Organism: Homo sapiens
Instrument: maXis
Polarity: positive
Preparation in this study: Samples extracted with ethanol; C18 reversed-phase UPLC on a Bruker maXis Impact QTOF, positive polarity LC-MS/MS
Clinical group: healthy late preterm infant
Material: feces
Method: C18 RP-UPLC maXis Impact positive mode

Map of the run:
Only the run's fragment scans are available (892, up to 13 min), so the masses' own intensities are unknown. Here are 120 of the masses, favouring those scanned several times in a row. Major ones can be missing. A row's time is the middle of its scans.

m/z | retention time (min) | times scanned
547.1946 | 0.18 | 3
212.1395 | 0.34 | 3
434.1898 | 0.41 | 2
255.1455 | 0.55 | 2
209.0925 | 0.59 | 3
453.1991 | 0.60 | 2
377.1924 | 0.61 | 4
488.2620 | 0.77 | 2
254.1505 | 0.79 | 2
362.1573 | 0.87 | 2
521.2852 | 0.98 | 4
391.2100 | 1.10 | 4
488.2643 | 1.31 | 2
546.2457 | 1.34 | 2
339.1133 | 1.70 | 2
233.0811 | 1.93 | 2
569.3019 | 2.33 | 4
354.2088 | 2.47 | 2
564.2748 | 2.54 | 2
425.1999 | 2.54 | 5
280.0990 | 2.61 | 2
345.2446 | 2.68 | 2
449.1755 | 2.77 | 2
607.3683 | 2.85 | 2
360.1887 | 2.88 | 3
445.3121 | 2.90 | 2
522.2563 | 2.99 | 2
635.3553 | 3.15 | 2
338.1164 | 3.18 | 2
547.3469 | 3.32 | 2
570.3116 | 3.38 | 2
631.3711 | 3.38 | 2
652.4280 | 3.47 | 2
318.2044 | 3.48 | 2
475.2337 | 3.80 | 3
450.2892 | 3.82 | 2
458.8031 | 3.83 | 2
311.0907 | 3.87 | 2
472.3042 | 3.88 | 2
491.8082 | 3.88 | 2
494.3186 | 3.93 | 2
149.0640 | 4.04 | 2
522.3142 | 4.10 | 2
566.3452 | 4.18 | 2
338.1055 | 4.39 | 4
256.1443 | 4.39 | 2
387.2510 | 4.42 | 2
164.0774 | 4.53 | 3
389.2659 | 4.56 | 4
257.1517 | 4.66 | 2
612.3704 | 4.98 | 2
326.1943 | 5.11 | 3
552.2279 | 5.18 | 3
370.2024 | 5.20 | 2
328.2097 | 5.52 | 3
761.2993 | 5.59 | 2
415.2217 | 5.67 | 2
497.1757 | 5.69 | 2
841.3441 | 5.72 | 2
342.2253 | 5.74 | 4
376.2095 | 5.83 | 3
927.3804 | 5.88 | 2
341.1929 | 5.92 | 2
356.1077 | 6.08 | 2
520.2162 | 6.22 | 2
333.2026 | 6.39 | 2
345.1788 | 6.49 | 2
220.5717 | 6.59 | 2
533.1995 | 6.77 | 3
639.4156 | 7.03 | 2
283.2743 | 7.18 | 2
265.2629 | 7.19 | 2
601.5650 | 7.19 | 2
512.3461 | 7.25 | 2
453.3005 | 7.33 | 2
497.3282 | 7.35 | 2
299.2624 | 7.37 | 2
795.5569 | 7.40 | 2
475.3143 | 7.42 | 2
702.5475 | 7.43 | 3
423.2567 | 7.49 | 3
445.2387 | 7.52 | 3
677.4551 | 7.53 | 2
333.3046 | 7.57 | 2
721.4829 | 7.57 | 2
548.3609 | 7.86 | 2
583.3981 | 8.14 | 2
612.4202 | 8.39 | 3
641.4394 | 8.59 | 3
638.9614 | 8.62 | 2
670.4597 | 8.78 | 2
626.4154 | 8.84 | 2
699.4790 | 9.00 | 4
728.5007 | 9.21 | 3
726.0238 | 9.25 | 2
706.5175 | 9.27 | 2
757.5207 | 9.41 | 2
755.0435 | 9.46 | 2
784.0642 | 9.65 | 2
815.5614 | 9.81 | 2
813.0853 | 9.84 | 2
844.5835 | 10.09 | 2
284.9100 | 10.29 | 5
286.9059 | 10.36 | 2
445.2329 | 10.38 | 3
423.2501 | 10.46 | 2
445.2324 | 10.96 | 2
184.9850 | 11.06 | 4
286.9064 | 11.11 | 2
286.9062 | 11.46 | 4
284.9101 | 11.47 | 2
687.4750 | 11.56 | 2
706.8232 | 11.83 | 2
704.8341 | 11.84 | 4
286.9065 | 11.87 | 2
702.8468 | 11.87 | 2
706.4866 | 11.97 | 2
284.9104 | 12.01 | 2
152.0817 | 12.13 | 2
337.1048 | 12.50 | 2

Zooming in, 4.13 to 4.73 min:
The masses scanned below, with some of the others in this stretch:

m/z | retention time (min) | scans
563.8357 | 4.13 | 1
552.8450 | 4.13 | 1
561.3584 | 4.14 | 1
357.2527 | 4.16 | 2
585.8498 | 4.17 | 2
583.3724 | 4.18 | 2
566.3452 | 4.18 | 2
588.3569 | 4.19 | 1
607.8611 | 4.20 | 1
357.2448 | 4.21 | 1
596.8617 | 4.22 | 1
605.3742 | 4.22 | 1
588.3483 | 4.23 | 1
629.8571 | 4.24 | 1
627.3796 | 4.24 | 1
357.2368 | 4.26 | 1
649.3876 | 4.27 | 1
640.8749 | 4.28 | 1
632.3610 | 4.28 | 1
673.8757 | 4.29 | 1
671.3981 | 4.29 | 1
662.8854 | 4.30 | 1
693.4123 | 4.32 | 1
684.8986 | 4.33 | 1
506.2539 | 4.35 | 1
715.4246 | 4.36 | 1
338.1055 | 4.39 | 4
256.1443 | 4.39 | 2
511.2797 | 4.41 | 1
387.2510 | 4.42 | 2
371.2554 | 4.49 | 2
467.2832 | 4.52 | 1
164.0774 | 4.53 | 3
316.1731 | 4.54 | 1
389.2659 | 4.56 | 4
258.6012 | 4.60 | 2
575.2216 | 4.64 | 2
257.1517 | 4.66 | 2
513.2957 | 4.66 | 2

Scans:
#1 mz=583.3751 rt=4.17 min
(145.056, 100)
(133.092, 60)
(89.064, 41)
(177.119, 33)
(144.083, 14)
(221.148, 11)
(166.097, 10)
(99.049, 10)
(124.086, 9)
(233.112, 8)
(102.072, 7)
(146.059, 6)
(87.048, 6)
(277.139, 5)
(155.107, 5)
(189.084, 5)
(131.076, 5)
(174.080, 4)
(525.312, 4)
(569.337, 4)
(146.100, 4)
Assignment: Best ion formula, uncertain: C34H51N2O6+. This ion alone may not settle the call. Some main peaks are unassigned, so the spectrum may be mixed.

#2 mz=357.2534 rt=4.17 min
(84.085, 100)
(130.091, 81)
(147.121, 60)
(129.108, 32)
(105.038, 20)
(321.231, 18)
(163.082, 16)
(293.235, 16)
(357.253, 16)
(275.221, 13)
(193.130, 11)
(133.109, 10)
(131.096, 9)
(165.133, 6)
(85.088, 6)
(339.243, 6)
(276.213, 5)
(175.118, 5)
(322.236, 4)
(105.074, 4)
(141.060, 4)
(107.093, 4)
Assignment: Mass differences fit 2 H2O to 321.231, CH2O2 + H2O to 293.235.

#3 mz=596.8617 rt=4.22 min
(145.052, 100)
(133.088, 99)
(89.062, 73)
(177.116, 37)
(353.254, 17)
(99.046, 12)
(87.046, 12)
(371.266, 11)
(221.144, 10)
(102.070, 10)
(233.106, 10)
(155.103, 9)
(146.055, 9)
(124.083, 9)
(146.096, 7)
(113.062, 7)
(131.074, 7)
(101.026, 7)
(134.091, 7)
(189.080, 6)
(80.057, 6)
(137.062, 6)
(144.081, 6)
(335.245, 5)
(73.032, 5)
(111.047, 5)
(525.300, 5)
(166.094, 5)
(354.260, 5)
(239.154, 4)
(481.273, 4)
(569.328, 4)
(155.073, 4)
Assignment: Low-mass fragments fit 99.046 C5H7O2+, 87.046 C4H7O2+.

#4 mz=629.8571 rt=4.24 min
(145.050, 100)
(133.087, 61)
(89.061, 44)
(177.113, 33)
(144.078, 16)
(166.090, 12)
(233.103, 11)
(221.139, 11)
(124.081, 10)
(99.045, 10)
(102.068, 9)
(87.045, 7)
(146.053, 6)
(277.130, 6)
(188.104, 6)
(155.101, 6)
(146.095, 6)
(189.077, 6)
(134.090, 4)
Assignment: Low-mass fragments fit 89.061 C4H9O2+, 87.045 C4H7O2+. Commonly read as 89.061 (polyethylene glycol unit), though other structures fit.

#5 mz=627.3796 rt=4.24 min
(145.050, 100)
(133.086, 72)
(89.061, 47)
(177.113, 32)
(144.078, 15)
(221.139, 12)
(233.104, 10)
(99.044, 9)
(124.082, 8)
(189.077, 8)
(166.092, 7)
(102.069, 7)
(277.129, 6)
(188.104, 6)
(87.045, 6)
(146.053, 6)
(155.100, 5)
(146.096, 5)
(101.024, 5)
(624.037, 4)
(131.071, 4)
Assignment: Low-mass fragments fit 89.061 C4H9O2+, 87.045 C4H7O2+. Commonly read as 89.061 (polyethylene glycol unit), though other structures fit.

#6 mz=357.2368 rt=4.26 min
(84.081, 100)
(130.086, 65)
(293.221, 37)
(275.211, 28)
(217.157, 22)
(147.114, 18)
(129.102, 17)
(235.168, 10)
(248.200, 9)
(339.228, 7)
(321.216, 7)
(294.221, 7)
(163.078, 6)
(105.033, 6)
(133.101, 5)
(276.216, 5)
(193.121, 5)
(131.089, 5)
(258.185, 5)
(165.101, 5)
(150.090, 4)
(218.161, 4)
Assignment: Ion C18H33N2O5+, likely [M+H]+ of C18H32N2O5; structure open. Class: Carboxylic acids and derivatives.

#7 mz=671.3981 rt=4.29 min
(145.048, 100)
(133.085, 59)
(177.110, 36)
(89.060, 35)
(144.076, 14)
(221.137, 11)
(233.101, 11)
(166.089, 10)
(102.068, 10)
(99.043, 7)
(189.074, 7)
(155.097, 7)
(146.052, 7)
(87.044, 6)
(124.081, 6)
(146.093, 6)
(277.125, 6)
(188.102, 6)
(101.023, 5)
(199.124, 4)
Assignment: Low-mass fragments fit 89.060 C4H9O2+, 87.044 C4H7O2+. Commonly read as 89.060 (polyethylene glycol unit), though other structures fit.

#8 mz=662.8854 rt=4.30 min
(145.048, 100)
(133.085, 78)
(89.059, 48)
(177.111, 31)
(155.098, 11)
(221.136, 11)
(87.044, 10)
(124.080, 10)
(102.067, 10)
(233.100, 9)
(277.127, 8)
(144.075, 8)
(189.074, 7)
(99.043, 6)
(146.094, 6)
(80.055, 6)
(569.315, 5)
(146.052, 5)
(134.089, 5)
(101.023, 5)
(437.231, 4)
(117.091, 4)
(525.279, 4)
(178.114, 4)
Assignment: Low-mass fragments fit 144.075 C5H10N3O2+, 89.059 C4H9O2+, 87.044 C4H7O2+. Commonly read as 89.059 (polyethylene glycol unit), though other structures fit.

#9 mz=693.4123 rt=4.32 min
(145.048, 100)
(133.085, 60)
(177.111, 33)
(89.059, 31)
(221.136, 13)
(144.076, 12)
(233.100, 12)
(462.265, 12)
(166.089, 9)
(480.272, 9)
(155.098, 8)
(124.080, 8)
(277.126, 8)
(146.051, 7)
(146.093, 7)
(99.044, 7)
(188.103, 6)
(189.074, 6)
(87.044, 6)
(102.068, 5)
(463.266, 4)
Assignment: Low-mass fragments fit 89.059 C4H9O2+, 87.044 C4H7O2+. Commonly read as 89.059 (polyethylene glycol unit), though other structures fit.

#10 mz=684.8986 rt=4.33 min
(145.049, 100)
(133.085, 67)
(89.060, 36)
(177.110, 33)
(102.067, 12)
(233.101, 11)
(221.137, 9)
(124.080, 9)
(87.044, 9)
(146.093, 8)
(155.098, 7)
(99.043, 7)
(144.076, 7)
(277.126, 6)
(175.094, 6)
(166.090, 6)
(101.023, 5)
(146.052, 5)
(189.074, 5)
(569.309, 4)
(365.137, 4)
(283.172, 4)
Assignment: Low-mass fragments fit 89.060 C4H9O2+, 87.044 C4H7O2+. Commonly read as 89.060 (polyethylene glycol unit), though other structures fit.

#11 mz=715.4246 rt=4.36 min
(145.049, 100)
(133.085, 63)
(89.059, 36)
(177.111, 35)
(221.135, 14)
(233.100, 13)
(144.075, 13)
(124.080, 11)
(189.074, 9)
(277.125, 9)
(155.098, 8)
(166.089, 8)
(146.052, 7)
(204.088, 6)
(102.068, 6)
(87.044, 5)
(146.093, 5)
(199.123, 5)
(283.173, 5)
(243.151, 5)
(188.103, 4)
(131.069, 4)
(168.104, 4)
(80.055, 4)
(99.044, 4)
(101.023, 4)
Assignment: Low-mass fragments fit 89.059 C4H9O2+, 87.044 C4H7O2+. Commonly read as 89.059 (polyethylene glycol unit), though other structures fit.

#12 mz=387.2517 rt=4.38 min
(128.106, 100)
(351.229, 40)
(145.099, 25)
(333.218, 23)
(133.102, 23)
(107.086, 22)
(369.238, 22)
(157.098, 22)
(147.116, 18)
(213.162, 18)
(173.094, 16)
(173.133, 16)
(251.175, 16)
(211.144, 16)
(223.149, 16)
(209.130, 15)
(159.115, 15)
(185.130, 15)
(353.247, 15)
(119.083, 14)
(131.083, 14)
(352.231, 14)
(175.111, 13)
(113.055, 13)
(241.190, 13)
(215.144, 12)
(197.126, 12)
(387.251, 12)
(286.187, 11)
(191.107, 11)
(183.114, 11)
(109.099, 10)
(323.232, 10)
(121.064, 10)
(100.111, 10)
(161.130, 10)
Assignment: Mass differences fit 2 H2O to 351.229, 3 H2O to 333.218. Ion C24H35O4+, likely [M+H]+ of C24H34O4; structure open. Some main peaks are unassigned, so the spectrum may be mixed.

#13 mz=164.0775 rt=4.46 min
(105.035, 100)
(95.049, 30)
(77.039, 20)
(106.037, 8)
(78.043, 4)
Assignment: Ion formula C10H11O2+; adduct and structure open. The selected precursor is its M+1 isotope peak.

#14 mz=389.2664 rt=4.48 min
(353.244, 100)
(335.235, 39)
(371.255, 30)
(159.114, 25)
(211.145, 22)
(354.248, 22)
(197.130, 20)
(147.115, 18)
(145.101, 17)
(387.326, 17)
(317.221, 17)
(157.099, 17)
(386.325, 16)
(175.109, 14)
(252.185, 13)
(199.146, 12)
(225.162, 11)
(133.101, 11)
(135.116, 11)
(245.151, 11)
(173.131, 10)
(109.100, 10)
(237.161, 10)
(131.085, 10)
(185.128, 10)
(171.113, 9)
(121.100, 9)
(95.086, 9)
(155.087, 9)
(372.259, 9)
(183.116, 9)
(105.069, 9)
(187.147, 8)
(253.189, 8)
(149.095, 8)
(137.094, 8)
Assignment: Mass differences fit H2O to 371.255, 2 H2O to 353.244, 3 H2O to 335.235. Ion formula C24H37O4+; adduct and structure open. Class: Steroids and steroid derivatives. This scan alone may not settle the call.

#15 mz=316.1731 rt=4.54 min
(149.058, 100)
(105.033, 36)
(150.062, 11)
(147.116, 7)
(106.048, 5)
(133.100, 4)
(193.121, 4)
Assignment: Likely 2-[2-[2-(2-hydroxyethoxy)ethoxy]ethoxy]ethyl benzoate, O=C(OCCOCCOCCOCCO)c1ccccc1 (C15H22O6, [M+NH4]+). Class: Benzene and substituted derivatives.
Possible structures for C15H22O6 [M+NH4]+ (probability):
  2-[2-[2-(2-hydroxyethoxy)ethoxy]ethoxy]ethyl benzoate, O=C(OCCOCCOCCOCCO)c1ccccc1: 0.77
  other: 0.23

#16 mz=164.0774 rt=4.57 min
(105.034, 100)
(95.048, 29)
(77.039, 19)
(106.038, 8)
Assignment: Ion C10H11O2+, likely [M+H]+ of C10H10O2; structure open. The selected precursor is its M+1 isotope peak.

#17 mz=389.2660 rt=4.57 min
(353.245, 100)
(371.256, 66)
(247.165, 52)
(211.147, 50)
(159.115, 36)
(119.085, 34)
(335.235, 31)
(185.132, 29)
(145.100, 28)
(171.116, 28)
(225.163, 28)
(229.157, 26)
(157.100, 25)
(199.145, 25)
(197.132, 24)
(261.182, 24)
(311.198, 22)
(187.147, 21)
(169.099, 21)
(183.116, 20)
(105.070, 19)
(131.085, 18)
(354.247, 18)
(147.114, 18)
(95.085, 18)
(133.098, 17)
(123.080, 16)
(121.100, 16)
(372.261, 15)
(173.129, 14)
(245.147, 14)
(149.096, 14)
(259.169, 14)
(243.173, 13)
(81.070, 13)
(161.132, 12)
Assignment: Mass differences fit H2O to 371.256, 2 H2O to 353.245, 3 H2O to 335.235. Ion C24H37O4+, likely [M+H-2H2O]+ of C24H40O6; structure open. Class: Steroids and steroid derivatives.
Possible structures (probability):
  3beta,7alpha,12alpha-Trihydroxychol-5-en-24-oic Acid, CC(CCC(=O)O)C1CCC2C3C(O)C=C4CC(O)CCC4(C)C3CC(O)C12C as [M+H-H2O]+: 0.11
  CC(CCC(=O)O)C1CCC2C3C(O)C(O)C4CC(O)CCC4(C)C3CC(O)C12C as [M+H-2H2O]+: 0.05
  CC(CCC(=O)O)C1CCC2C3C(=O)C(O)C4CC(O)CCC4(C)C3CCC12C as [M+H-H2O]+: 0.04
  other: 0.80

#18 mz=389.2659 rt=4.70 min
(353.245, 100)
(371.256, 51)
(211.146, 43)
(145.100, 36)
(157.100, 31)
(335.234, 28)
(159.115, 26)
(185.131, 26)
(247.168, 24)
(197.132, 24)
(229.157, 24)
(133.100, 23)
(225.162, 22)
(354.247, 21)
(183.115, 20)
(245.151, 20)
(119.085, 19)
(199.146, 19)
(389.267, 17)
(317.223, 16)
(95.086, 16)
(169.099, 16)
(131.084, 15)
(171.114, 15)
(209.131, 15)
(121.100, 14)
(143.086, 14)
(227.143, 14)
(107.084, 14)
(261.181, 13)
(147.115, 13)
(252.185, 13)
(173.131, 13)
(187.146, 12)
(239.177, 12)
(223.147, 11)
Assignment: Mass differences fit H2O to 371.256, 2 H2O to 353.245, 3 H2O to 335.234. Ion C24H37O4+, likely [M+H-2H2O]+ of C24H40O6; structure open. Class: Steroids and steroid derivatives.
Possible structures (probability):
  3beta,7alpha,12alpha-Trihydroxychol-5-en-24-oic Acid, CC(CCC(=O)O)C1CCC2C3C(O)C=C4CC(O)CCC4(C)C3CC(O)C12C as [M+H-H2O]+: 0.11
  CC(CCC(=O)O)C1CCC2C3C(O)C(O)C4CC(O)CCC4(C)C3CC(O)C12C as [M+H-2H2O]+: 0.05
  CC(CCC(=O)O)C1CCC2C3C(=O)C(O)C4CC(O)CCC4(C)C3CCC12C as [M+H-H2O]+: 0.04
  other: 0.80

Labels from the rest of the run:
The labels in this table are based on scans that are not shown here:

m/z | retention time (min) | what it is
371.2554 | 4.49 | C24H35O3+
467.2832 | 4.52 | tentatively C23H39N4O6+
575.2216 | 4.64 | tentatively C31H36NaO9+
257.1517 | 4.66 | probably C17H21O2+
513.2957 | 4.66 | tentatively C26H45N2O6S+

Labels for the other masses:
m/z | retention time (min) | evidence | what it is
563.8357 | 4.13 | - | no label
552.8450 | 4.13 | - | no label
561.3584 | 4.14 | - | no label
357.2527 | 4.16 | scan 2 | no label
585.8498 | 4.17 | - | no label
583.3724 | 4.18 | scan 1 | tentatively C34H51N2O6+ (the spectrum may be mixed)
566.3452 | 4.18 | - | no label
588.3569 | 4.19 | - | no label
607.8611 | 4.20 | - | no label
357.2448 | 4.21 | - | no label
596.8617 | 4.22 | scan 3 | no label
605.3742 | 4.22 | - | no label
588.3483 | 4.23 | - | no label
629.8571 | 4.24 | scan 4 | no label
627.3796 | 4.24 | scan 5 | no label
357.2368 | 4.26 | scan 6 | probably C18H32N2O5 [M+H]+
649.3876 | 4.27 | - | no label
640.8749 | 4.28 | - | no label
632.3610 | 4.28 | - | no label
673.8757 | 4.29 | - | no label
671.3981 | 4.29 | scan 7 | no label
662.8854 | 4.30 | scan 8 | no label
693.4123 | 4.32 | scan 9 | no label
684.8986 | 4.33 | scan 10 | no label
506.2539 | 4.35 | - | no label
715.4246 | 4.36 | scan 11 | no label
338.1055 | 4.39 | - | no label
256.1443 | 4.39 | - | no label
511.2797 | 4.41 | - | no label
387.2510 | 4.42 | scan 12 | probably C24H34O4 [M+H]+ (the spectrum may be mixed)
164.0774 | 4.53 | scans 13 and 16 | perhaps an isotope peak of C10H11O2+
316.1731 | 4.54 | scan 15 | likely 2-[2-[2-(2-hydroxyethoxy)ethoxy]ethoxy]ethyl benzoate, C15H22O6 [M+NH4]+, usually a lab contaminant
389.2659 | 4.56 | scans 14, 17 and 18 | probably C24H40O6 [M+H-2H2O]+
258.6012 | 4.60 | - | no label